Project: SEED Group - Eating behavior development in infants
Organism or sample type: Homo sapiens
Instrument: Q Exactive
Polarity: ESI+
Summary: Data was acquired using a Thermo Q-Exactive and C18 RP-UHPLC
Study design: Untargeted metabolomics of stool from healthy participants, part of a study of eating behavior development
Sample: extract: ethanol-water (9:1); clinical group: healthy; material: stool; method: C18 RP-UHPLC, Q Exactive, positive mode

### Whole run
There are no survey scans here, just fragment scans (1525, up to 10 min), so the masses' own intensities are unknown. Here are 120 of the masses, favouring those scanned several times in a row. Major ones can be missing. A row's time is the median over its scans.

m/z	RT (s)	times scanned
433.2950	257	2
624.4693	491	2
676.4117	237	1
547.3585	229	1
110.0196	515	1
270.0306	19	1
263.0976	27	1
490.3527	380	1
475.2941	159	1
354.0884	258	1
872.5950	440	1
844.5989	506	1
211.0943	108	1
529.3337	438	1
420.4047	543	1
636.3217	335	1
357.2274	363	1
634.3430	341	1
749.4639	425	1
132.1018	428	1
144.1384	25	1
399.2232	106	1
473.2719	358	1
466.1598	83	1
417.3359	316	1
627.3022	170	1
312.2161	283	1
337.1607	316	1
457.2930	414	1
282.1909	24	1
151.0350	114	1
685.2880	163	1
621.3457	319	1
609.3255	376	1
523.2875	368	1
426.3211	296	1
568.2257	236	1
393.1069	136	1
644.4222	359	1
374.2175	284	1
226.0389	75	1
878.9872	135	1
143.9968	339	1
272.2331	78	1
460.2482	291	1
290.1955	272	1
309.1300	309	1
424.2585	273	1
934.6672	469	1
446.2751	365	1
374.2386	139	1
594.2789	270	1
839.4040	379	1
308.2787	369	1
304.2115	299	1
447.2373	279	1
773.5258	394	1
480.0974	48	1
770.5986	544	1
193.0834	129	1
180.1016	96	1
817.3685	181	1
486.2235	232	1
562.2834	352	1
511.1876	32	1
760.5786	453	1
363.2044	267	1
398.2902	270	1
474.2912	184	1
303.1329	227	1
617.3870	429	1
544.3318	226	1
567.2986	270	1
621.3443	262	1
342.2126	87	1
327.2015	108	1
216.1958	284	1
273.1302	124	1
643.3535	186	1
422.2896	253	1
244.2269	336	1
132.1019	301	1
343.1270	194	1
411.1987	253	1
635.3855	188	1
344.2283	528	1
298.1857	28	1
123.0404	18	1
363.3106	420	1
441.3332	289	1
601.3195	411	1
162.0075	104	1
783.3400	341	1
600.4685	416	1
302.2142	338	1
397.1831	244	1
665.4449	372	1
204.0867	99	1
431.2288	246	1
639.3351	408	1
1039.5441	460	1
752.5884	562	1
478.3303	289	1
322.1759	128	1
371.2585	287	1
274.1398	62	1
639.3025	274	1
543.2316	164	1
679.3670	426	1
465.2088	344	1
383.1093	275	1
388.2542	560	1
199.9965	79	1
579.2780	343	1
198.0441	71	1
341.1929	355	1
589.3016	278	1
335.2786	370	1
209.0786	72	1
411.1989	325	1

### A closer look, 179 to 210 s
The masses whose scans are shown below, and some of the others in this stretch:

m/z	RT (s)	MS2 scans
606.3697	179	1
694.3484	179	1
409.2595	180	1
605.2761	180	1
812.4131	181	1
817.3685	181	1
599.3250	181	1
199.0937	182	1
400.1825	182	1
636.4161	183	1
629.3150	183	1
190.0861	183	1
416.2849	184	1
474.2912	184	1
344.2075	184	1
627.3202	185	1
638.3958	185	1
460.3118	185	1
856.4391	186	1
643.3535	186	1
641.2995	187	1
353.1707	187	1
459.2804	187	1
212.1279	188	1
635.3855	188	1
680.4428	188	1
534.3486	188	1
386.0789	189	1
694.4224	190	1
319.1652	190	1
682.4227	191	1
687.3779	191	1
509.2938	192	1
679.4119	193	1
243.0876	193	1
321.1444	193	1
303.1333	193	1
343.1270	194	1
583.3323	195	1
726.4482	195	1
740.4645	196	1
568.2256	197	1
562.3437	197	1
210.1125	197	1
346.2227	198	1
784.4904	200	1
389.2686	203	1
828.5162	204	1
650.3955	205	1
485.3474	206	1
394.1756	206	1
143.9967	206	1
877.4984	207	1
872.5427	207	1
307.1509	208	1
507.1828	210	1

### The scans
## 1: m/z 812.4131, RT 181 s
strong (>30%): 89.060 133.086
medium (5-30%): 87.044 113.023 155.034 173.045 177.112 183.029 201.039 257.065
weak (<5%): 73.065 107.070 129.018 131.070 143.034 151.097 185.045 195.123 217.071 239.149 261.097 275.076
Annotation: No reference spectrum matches. Formula: undetermined. By mass alone: 113.023 C5H5O3+, 89.060 C4H9O2+, 87.044 C4H7O2+. Often a marker: 89.060 (polyethylene glycol unit); isomers are possible.

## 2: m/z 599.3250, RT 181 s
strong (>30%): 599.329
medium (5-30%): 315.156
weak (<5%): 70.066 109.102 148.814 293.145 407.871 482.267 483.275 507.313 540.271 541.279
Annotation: Tentative composition C25H52NaO14+. This ion alone may not settle the call.

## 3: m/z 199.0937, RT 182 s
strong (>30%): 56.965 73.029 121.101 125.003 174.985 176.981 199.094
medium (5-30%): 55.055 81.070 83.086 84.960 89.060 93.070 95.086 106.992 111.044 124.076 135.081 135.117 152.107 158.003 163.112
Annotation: Tentative composition C8H16NaO4+. A better scan would help confirm this. Much of the strong signal is not assigned to this ion.

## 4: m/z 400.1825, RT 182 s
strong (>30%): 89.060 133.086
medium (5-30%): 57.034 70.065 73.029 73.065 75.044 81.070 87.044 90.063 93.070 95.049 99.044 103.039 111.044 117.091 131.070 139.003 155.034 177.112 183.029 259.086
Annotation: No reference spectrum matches. Tentative formulas, best first: C15H30NO11+, score 0.32. By mass alone: 131.070 C6H11O3+, 117.091 C6H13O2+, 111.044 C6H7O2+, 103.039 C4H7O3+, 99.044 C5H7O2+, 95.049 C6H7O+, 93.070 C7H9+, 89.060 C4H9O2+, 87.044 C4H7O2+, 81.070 C6H9+, 75.044 C3H7O2+, 73.065 C4H9O+, 73.029 C3H5O2+, 70.065 C4H8N+, 57.034 C3H5O+. Often a marker: 89.060 (polyethylene glycol unit); isomers are possible.

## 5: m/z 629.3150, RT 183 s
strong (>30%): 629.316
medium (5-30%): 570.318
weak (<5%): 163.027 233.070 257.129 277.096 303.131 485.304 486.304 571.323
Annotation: Tentative composition C26H52NaO15+. What was isolated is the M+2 isotope of that ion.

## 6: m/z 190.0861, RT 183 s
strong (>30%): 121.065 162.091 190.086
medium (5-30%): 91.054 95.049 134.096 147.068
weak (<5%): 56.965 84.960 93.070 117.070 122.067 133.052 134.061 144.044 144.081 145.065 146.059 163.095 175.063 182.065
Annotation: Ion formula C11H12NO2+; adduct and structure open. (p = 1.00).
Peak assignments:
- m/z 91.054 C7H7+ (loss of C4H5NO2)
- m/z 95.049 C6H7O+ (loss of C5H5NO)
- m/z 117.070 C9H9+ (loss of C2H3NO2)
- m/z 121.065 C8H9O+ (loss of C3H3NO)
- m/z 134.096 C9H12N+ (loss of C2O2)
- m/z 145.065 C10H9O+ (loss of CH3NO)
- m/z 147.068 C9H9NO+•
- m/z 162.091 C10H12NO+ (loss of CO)
- m/z 190.086 C11H12NO2+ precursor

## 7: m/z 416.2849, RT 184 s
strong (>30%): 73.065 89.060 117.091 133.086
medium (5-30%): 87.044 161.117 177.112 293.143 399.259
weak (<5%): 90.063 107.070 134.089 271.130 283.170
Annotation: [M+NH4]+ of C18H38O9, probably 3,6,9,12,15,18,21,24-octaoxahexacosan-1-ol, CCOCCOCCOCCOCCOCCOCCOCCOCCO. (p = 0.73). Likely class: Organooxygen compounds.
Candidates for C18H38O9 [M+NH4]+, with the chance of each:
- 3,6,9,12,15,18,21,24-octaoxahexacosan-1-ol, CCOCCOCCOCCOCCOCCOCCOCCOCCO, p=0.73
- something else, p=0.27
Peak assignments:
- m/z 73.065 C4H9O+
- m/z 87.044 C4H7O2+
- m/z 89.060 C4H9O2+
- m/z 117.091 C6H13O2+
- m/z 161.117 C8H17O3+
- m/z 177.112 C8H17O4+
- m/z 399.259 C18H39O9+ (loss of NH3)

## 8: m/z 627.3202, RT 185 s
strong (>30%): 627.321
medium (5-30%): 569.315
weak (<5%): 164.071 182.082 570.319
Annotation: Tentative composition C26H52NaO15+. A better scan would help confirm this. (p = 0.70)

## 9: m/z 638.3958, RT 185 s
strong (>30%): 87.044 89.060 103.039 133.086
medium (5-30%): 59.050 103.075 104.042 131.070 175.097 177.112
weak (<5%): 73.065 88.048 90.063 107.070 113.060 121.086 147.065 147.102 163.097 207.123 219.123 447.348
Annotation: Likely formula C27H56O15 ([M+NH4]+, ion C27H60NO15+). (p = 0.72).
Peak assignments:
- m/z 59.050 C3H7O+
- m/z 87.044 C4H7O2+
- m/z 89.060 C4H9O2+
- m/z 103.039 C4H7O3+
- m/z 103.075 C5H11O2+
- m/z 113.060 C6H9O2+
- m/z 131.070 C6H11O3+
- m/z 175.097 C8H15O4+
- m/z 177.112 C8H17O4+

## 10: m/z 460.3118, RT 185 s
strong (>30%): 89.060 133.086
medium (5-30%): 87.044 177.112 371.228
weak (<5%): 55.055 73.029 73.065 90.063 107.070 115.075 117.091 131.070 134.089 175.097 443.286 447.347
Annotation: Likely formula C20H42O10 ([M+NH4]+, ion C20H46NO10+). (p = 0.87).
Candidates for C20H42O10 [M+NH4]+, with the chance of each:
- PEG-10EO, CCOCCOCCOCCOCCOCCOCCOCCOCCOCCO, p=0.49
- something else, p=0.51
Peak assignments:
- m/z 73.065 C4H9O+
- m/z 87.044 C4H7O2+
- m/z 89.060 C4H9O2+
- m/z 131.070 C6H11O3+
- m/z 177.112 C8H17O4+
- m/z 371.228 C16H35O9+ (loss of C4H11NO)

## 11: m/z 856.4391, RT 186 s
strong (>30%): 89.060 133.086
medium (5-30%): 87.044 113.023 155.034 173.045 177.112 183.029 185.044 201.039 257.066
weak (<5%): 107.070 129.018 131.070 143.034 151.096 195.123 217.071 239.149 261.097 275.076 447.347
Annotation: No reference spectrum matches. Formula: undetermined. By mass alone: 113.023 C5H5O3+, 89.060 C4H9O2+, 87.044 C4H7O2+. Often a marker: 89.060 (polyethylene glycol unit); isomers are possible.

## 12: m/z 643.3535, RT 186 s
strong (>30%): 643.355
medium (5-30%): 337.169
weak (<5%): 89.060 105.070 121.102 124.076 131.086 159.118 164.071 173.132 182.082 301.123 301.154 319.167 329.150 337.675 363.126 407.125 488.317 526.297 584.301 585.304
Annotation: Appears at about the same time as scan 9, and together they fit one molecule, C27H56O15, as [M+NH4]+ there and [M+Na]+ here. So this ion is probably C27H56NaO15+.

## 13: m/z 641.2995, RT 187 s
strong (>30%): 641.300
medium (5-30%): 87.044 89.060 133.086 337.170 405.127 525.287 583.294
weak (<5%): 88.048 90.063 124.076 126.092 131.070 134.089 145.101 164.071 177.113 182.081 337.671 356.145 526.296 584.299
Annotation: Likely formula C26H50O16 ([M+Na]+, ion C26H50NaO16+). (p = 0.81).
Peak assignments:
- m/z 87.044 C4H7O2+
- m/z 89.060 C4H9O2+
- m/z 131.070 C6H11O3+
- m/z 177.113 C8H17O4+
- m/z 525.287 C22H46NaO12+
- m/z 641.300 C26H50NaO16+ precursor

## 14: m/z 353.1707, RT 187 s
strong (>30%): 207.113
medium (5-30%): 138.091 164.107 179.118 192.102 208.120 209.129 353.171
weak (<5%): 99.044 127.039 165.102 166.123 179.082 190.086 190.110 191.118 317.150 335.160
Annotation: Tentative composition C17H25N2O6+. This ion alone may not settle the call. (p = 0.62).
Peak assignments:
- m/z 138.091 C8H12NO+
- m/z 164.107 C10H14NO+
- m/z 179.118 C10H15N2O+
- m/z 192.102 C11H14NO2+
- m/z 207.113 C11H15N2O2+
- m/z 208.120 C11H16N2O2+•
- m/z 209.129 C11H17N2O2+
- m/z 335.160 C17H23N2O5+ (loss of H2O)
- m/z 353.171 C17H25N2O6+ precursor

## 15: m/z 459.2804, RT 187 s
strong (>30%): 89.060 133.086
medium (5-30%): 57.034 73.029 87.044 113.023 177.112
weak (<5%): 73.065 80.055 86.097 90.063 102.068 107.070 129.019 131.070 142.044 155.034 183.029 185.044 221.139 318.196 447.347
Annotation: [M+H]+ of C20H42O11, probably decaethylene glycol, OCCOCCOCCOCCOCCOCCOCCOCCOCCOCCO. (p = 0.89). Likely class: Organooxygen compounds.
Candidates for C20H42O11 [M+H]+, with the chance of each:
- decaethylene glycol, OCCOCCOCCOCCOCCOCCOCCOCCOCCOCCO, p=0.89
- something else, p=0.11
Peak assignments:
- m/z 57.034 C3H5O+
- m/z 73.029 C3H5O2+
- m/z 87.044 C4H7O2+
- m/z 89.060 C4H9O2+
- m/z 113.023 C5H5O3+
- m/z 177.112 C8H17O4+

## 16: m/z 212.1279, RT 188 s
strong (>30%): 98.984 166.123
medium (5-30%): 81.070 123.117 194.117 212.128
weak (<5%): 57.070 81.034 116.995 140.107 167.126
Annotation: Likely formula C11H17NO3 ([M+H]+, ion C11H18NO3+). Much of the strong signal is not assigned to this ion.

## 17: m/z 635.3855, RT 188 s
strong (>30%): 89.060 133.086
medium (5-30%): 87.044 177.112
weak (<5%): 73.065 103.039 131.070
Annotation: [M+H]+ of C28H58O15, probably HO-PEG14-OH, OCCOCCOCCOCCOCCOCCOCCOCCOCCOCCOCCOCCOCCOCCO. (p = 0.83).
Candidates for C28H58O15 [M+H]+, with the chance of each:
- HO-PEG14-OH, OCCOCCOCCOCCOCCOCCOCCOCCOCCOCCOCCOCCOCCOCCO, p=0.83
- something else, p=0.17
Peak assignments:
- m/z 87.044 C4H7O2+
- m/z 89.060 C4H9O2+
- m/z 177.112 C8H17O4+

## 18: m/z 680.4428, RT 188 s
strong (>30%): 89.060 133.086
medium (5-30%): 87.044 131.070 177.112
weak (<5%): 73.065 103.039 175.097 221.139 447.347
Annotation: Likely formula C30H62O15 ([M+NH4]+, ion C30H66NO15+). (p = 0.87).
Candidates for C30H62O15 [M+NH4]+, with the chance of each:
- CCOCCOCCOCCOCCOCCOCCOCCOCCOCCOCCOCCOCCOCCOCCO, p=0.43
- OCCOCCOCCOCCOCCOCCOCCCCOCCOCCOCCOCCOCCOCCOCCO, p=0.17
- something else, p=0.40
Peak assignments:
- m/z 87.044 C4H7O2+
- m/z 89.060 C4H9O2+
- m/z 131.070 C6H11O3+
- m/z 177.112 C8H17O4+

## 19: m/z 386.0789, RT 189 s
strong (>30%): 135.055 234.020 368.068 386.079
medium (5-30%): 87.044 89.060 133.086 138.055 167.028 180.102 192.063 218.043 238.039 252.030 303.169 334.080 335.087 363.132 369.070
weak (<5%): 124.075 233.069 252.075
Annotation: Likely formula C16H14F3N3O3S ([M+H]+, ion C16H15F3N3O3S+). (p = 0.93).
Candidates for C16H14F3N3O3S [M+H]+, with the chance of each:
- Cc1c(OCC(F)(F)F)ccnc1CS(=O)c1nc2ccc(O)cc2[nH]1, p=0.12
- OCc1c(OCC(F)(F)F)ccnc1CSc1nc2c(O)cccc2[nH]1 (in silico), p=0.10
- something else, p=0.78
Peak assignments:
- m/z 87.044 C4H7O2+
- m/z 124.075 C7H10NO+
- m/z 135.055 C7H7N2O+
- m/z 138.055 C7H8NO2+
- m/z 180.102 C10H14NO2+
- m/z 192.063 C8H9F3NO+
- m/z 234.020 C9H7F3NOS+
- m/z 252.030 C9H9F3NO2S+
- m/z 252.075 C12H9F3N3+
- m/z 334.080 C16H11F3N3O2+
- m/z 368.068 C16H13F3N3O2S+ (loss of H2O)
- m/z 386.079 C16H15F3N3O3S+ precursor

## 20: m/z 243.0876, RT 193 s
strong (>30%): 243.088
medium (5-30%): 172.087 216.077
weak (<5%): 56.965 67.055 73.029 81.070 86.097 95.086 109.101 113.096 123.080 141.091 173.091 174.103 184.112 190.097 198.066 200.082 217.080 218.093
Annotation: C12H10N4O2, seen as [M+H]+. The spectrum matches lumichrome, Cc1cc2nc3[nH]c(=O)[nH]c(=O)c3nc2cc1C (MSI level 2).
Peak assignments:
- m/z 172.087 C10H10N3+ (loss of C2HNO2)
- m/z 198.066 C11H8N3O+ (loss of CH3NO)
- m/z 200.082 C11H10N3O+ (loss of HNCO)
- m/z 216.077 C11H10N3O2+ (loss of HCN)
- m/z 243.088 C12H11N4O2+ precursor

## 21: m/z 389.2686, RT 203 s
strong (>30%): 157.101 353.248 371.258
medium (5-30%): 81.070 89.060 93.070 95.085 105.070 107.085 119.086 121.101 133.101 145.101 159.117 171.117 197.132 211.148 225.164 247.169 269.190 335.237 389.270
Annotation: Likely formula C24H40O6 ([M+H-2H2O]+, ion C24H37O4+). (p = 0.83).
Candidates, with the chance of each:
- 3beta,7alpha,12alpha-Trihydroxychol-5-en-24-oic Acid, CC(CCC(=O)O)C1CCC2C3C(O)C=C4CC(O)CCC4(C)C3CC(O)C12C as [M+H-H2O]+, p=0.11
- CC(CCC(=O)O)C1CCC2C3C(O)C(O)C4CC(O)CCC4(C)C3CC(O)C12C as [M+H-2H2O]+, p=0.05
- CC(CCC(=O)O)C1CCC2C3C(=O)C(O)C4CC(O)CCC4(C)C3CCC12C as [M+H-H2O]+, p=0.04
- something else, p=0.80
Peak assignments:
- m/z 81.070 C6H9+
- m/z 93.070 C7H9+
- m/z 95.085 C7H11+
- m/z 105.070 C8H9+
- m/z 107.085 C8H11+
- m/z 119.086 C9H11+
- m/z 145.101 C11H13+
- m/z 157.101 C12H13+
- m/z 159.117 C12H15+
- m/z 171.117 C13H15+
- m/z 197.132 C15H17+
- m/z 211.148 C16H19+
- m/z 225.164 C17H21+
- m/z 247.169 C16H23O2+
- m/z 269.190 C19H25O+
- m/z 335.237 C24H31O+ (loss of 3 H2O)
- m/z 353.248 C24H33O2+ (loss of 2 H2O)
- m/z 371.258 C24H35O3+ (loss of H2O)
- m/z 389.270 C24H37O4+ precursor

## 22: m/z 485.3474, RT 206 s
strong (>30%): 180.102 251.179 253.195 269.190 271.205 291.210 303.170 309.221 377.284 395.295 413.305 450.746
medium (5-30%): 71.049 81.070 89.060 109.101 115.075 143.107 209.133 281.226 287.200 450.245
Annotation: Likely formula C27H48O7 ([M+H]+, ion C27H49O7+). (p = 0.83).
Peak assignments:
- m/z 71.049 C4H7O+
- m/z 81.070 C6H9+
- m/z 109.101 C8H13+
- m/z 115.075 C6H11O2+
- m/z 143.107 C8H15O2+
- m/z 209.133 C16H17+
- m/z 251.179 C19H23+
- m/z 253.195 C19H25+
- m/z 395.295 C27H39O2+
- m/z 413.305 C27H41O3+

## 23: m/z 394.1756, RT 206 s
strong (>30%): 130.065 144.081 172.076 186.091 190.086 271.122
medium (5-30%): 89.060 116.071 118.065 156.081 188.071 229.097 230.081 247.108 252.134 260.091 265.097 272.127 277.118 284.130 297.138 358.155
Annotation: [M+H]+ of C22H23N3O4; a weak lead is NC(Cc1c(C(c2c[nH]c3ccccc23)C(O)CO)[nH]c2ccccc12)C(=O)O or something close to it. (p = 0.50).
Candidates for C22H23N3O4 [M+H]+, with the chance of each:
- NC(Cc1c(C(c2c[nH]c3ccccc23)C(O)CO)[nH]c2ccccc12)C(=O)O, p=0.42
- something else, p=0.58
Peak assignments:
- m/z 116.071 C5H10NO2+
- m/z 118.065 C8H8N+
- m/z 130.065 C9H8N+
- m/z 144.081 C10H10N+
- m/z 156.081 C11H10N+
- m/z 172.076 C11H10NO+
- m/z 186.091 C12H12NO+
- m/z 188.071 C11H10NO2+
- m/z 190.086 C11H12NO2+
- m/z 229.097 C13H13N2O2+
- m/z 230.081 C13H12NO3+
- m/z 247.108 C13H15N2O3+
- m/z 252.134 C12H18N3O3+
- m/z 260.091 C14H14NO4+
- m/z 265.097 C16H13N2O2+
- m/z 277.118 C14H17N2O4+
- m/z 284.130 C20H16N2+•
- m/z 297.138 C21H17N2+
- m/z 358.155 C22H20N3O2+ (loss of 2 H2O)

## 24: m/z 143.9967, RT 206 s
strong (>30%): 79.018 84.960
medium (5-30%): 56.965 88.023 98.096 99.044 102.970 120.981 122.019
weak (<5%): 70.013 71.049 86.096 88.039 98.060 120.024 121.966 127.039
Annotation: Reads as inorganic or metal-containing ion. A better scan would help confirm this. (p = 0.78)

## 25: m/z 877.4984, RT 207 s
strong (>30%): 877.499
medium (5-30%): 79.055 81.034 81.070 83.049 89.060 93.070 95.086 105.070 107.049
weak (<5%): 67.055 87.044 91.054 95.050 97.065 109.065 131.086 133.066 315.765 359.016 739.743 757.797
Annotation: Tentatively OCCOCCOCCOCCOCCOCCOCCOCCOCCOCCOCCOCCOCCOCCOCCOCCOCCOCCOCCO (C38H78O20, [M+Na]+). This ion alone may not settle the call. (p = 0.68).
Peak assignments:
- m/z 67.055 C5H7+
- m/z 79.055 C6H7+
- m/z 81.034 C5H5O+
- m/z 81.070 C6H9+
- m/z 83.049 C5H7O+
- m/z 87.044 C4H7O2+
- m/z 89.060 C4H9O2+
- m/z 91.054 C7H7+
- m/z 93.070 C7H9+
- m/z 95.050 C6H7O+
- m/z 95.086 C7H11+
- m/z 97.065 C6H9O+
- m/z 105.070 C8H9+
- m/z 107.049 C7H7O+
- m/z 109.065 C7H9O+
- m/z 131.086 C10H11+
- m/z 133.066 C9H9O+
- m/z 877.499 C38H78NaO20+ precursor

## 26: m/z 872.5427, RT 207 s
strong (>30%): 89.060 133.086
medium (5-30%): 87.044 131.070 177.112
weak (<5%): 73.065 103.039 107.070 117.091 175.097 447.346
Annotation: Appears at about the same time as scan 25, and together they fit one molecule, C38H78O20, as [M+Na]+ there and [M+NH4]+ here. [M+NH4]+ of C38H78O20, probably OCCOCCOCCOCCOCCOCCOCCOCCOCCOCCOCCOCCOCCOCCOCCOCCOCCOCCOCCO. (p = 0.73).
Candidates for C38H78O20 [M+NH4]+, with the chance of each:
- OCCOCCOCCOCCOCCOCCOCCOCCOCCOCCOCCOCCOCCOCCOCCOCCOCCOCCOCCO, p=0.73
- something else, p=0.27
Peak assignments:
- m/z 87.044 C4H7O2+
- m/z 89.060 C4H9O2+
- m/z 131.070 C6H11O3+
- m/z 177.112 C8H17O4+

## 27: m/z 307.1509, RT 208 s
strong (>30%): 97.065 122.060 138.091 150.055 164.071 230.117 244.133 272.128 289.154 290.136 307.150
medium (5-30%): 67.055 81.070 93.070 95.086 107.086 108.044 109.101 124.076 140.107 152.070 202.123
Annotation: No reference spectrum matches. Formula: undetermined. By mass alone: 138.091 C8H12NO+, 124.076 C7H10NO+, 109.101 C8H13+, 108.044 C6H6NO+, 107.086 C8H11+, 97.065 C6H9O+, 95.086 C7H11+, 93.070 C7H9+, 81.070 C6H9+, 67.055 C5H7+.

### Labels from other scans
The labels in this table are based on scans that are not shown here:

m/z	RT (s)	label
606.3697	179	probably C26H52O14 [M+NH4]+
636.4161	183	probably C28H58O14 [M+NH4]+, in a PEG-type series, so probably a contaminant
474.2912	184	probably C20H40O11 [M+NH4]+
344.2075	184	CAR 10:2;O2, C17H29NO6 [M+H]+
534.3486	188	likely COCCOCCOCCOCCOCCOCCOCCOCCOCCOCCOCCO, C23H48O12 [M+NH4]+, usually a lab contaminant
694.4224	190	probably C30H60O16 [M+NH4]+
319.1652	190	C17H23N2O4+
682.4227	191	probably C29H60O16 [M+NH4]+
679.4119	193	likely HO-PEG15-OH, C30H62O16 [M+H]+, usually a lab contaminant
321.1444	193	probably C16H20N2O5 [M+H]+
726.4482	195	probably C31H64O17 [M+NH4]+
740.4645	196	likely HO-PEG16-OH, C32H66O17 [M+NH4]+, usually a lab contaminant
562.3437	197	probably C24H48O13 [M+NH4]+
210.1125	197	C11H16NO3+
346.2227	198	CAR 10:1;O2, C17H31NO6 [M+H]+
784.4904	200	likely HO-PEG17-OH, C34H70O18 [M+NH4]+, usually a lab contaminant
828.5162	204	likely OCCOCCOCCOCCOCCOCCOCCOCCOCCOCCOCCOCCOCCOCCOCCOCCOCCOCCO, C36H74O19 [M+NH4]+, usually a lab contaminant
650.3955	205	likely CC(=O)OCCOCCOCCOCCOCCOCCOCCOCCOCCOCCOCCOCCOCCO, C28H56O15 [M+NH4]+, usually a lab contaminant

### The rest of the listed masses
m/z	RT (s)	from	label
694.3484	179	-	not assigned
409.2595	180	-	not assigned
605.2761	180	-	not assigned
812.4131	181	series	likely an ethoxylated polymer, in a series 44.026 Da apart in neutral mass
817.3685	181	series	likely an ethoxylated polymer, in a series 44.026 Da apart in neutral mass
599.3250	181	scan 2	tentatively C25H52NaO14+
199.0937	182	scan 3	tentatively C8H16NaO4+ (the spectrum may be mixed)
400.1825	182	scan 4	not assigned
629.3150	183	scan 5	perhaps an isotope peak of C26H52NaO15+
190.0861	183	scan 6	C11H12NO2+
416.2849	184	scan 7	likely 3,6,9,12,15,18,21,24-octaoxahexacosan-1-ol, C18H38O9 [M+NH4]+, usually a lab contaminant
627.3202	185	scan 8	tentatively C26H52NaO15+
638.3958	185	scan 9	probably C27H56O15 [M+NH4]+
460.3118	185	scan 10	probably C20H42O10 [M+NH4]+, in a PEG-type series, so probably a contaminant
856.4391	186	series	likely an ethoxylated polymer, in a series 44.026 Da apart in neutral mass
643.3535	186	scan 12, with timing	probably [M+Na]+ of the molecule that gives 638.3958 (C27H56O15)
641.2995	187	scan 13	probably C26H50O16 [M+Na]+
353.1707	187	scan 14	tentatively C17H25N2O6+
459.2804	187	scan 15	likely decaethylene glycol, C20H42O11 [M+H]+, usually a lab contaminant
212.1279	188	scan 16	probably C11H17NO3 [M+H]+ (the spectrum may be mixed)
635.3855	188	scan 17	likely HO-PEG14-OH, C28H58O15 [M+H]+, usually a lab contaminant
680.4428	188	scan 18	probably C30H62O15 [M+NH4]+, in a PEG-type series, so probably a contaminant
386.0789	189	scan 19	probably C16H14F3N3O3S [M+H]+
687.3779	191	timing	probably [M+Na]+ of the molecule that gives 682.4227 (C29H60O16)
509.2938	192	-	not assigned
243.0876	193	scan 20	putatively lumichrome, C12H10N4O2 [M+H]+
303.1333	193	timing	probably [M+H-H2O]+ of the molecule that gives 321.1444 (C16H20N2O5)
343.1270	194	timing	probably [M+Na]+ of the molecule that gives 321.1444 (C16H20N2O5)
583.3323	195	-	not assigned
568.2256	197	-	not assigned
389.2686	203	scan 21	probably C24H40O6 [M+H-2H2O]+
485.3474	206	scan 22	probably C27H48O7 [M+H]+
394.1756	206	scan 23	tentatively NC(Cc1c(C(c2c[nH]c3ccccc23)C(O)CO)[nH]c2ccccc12)C(=O)O or an isomer, C22H23N3O4 [M+H]+
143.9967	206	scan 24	probably an inorganic or metal-containing ion
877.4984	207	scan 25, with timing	probably [M+Na]+ of the molecule that gives 872.5427 (C38H78O20), usually a lab contaminant
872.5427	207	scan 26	likely OCCOCCOCCOCCOCCOCCOCCOCCOCCOCCOCCOCCOCCOCCOCCOCCOCCOCCOCCO, C38H78O20 [M+NH4]+, usually a lab contaminant
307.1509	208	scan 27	not assigned
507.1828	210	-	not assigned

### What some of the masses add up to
- At 185 s, 2 masses probably come from one molecule, C27H56O15: 638.3958 [M+NH4]+ and 643.3535 [M+Na]+.
- At 191 s, 2 masses probably come from one molecule, C29H60O16: 682.4227 [M+NH4]+ and 687.3779 [M+Na]+.
- At 193 s, 3 masses probably come from one molecule, C16H20N2O5: 321.1444 [M+H]+, 343.1270 [M+Na]+ and 303.1333 [M+H-H2O]+.
- At 207 s, 2 masses probably come from one molecule, likely OCCOCCOCCOCCOCCOCCOCCOCCOCCOCCOCCOCCOCCOCCOCCOCCOCCOCCOCCO (C38H78O20), usually a lab contaminant: 872.5427 [M+NH4]+ and 877.4984 [M+Na]+.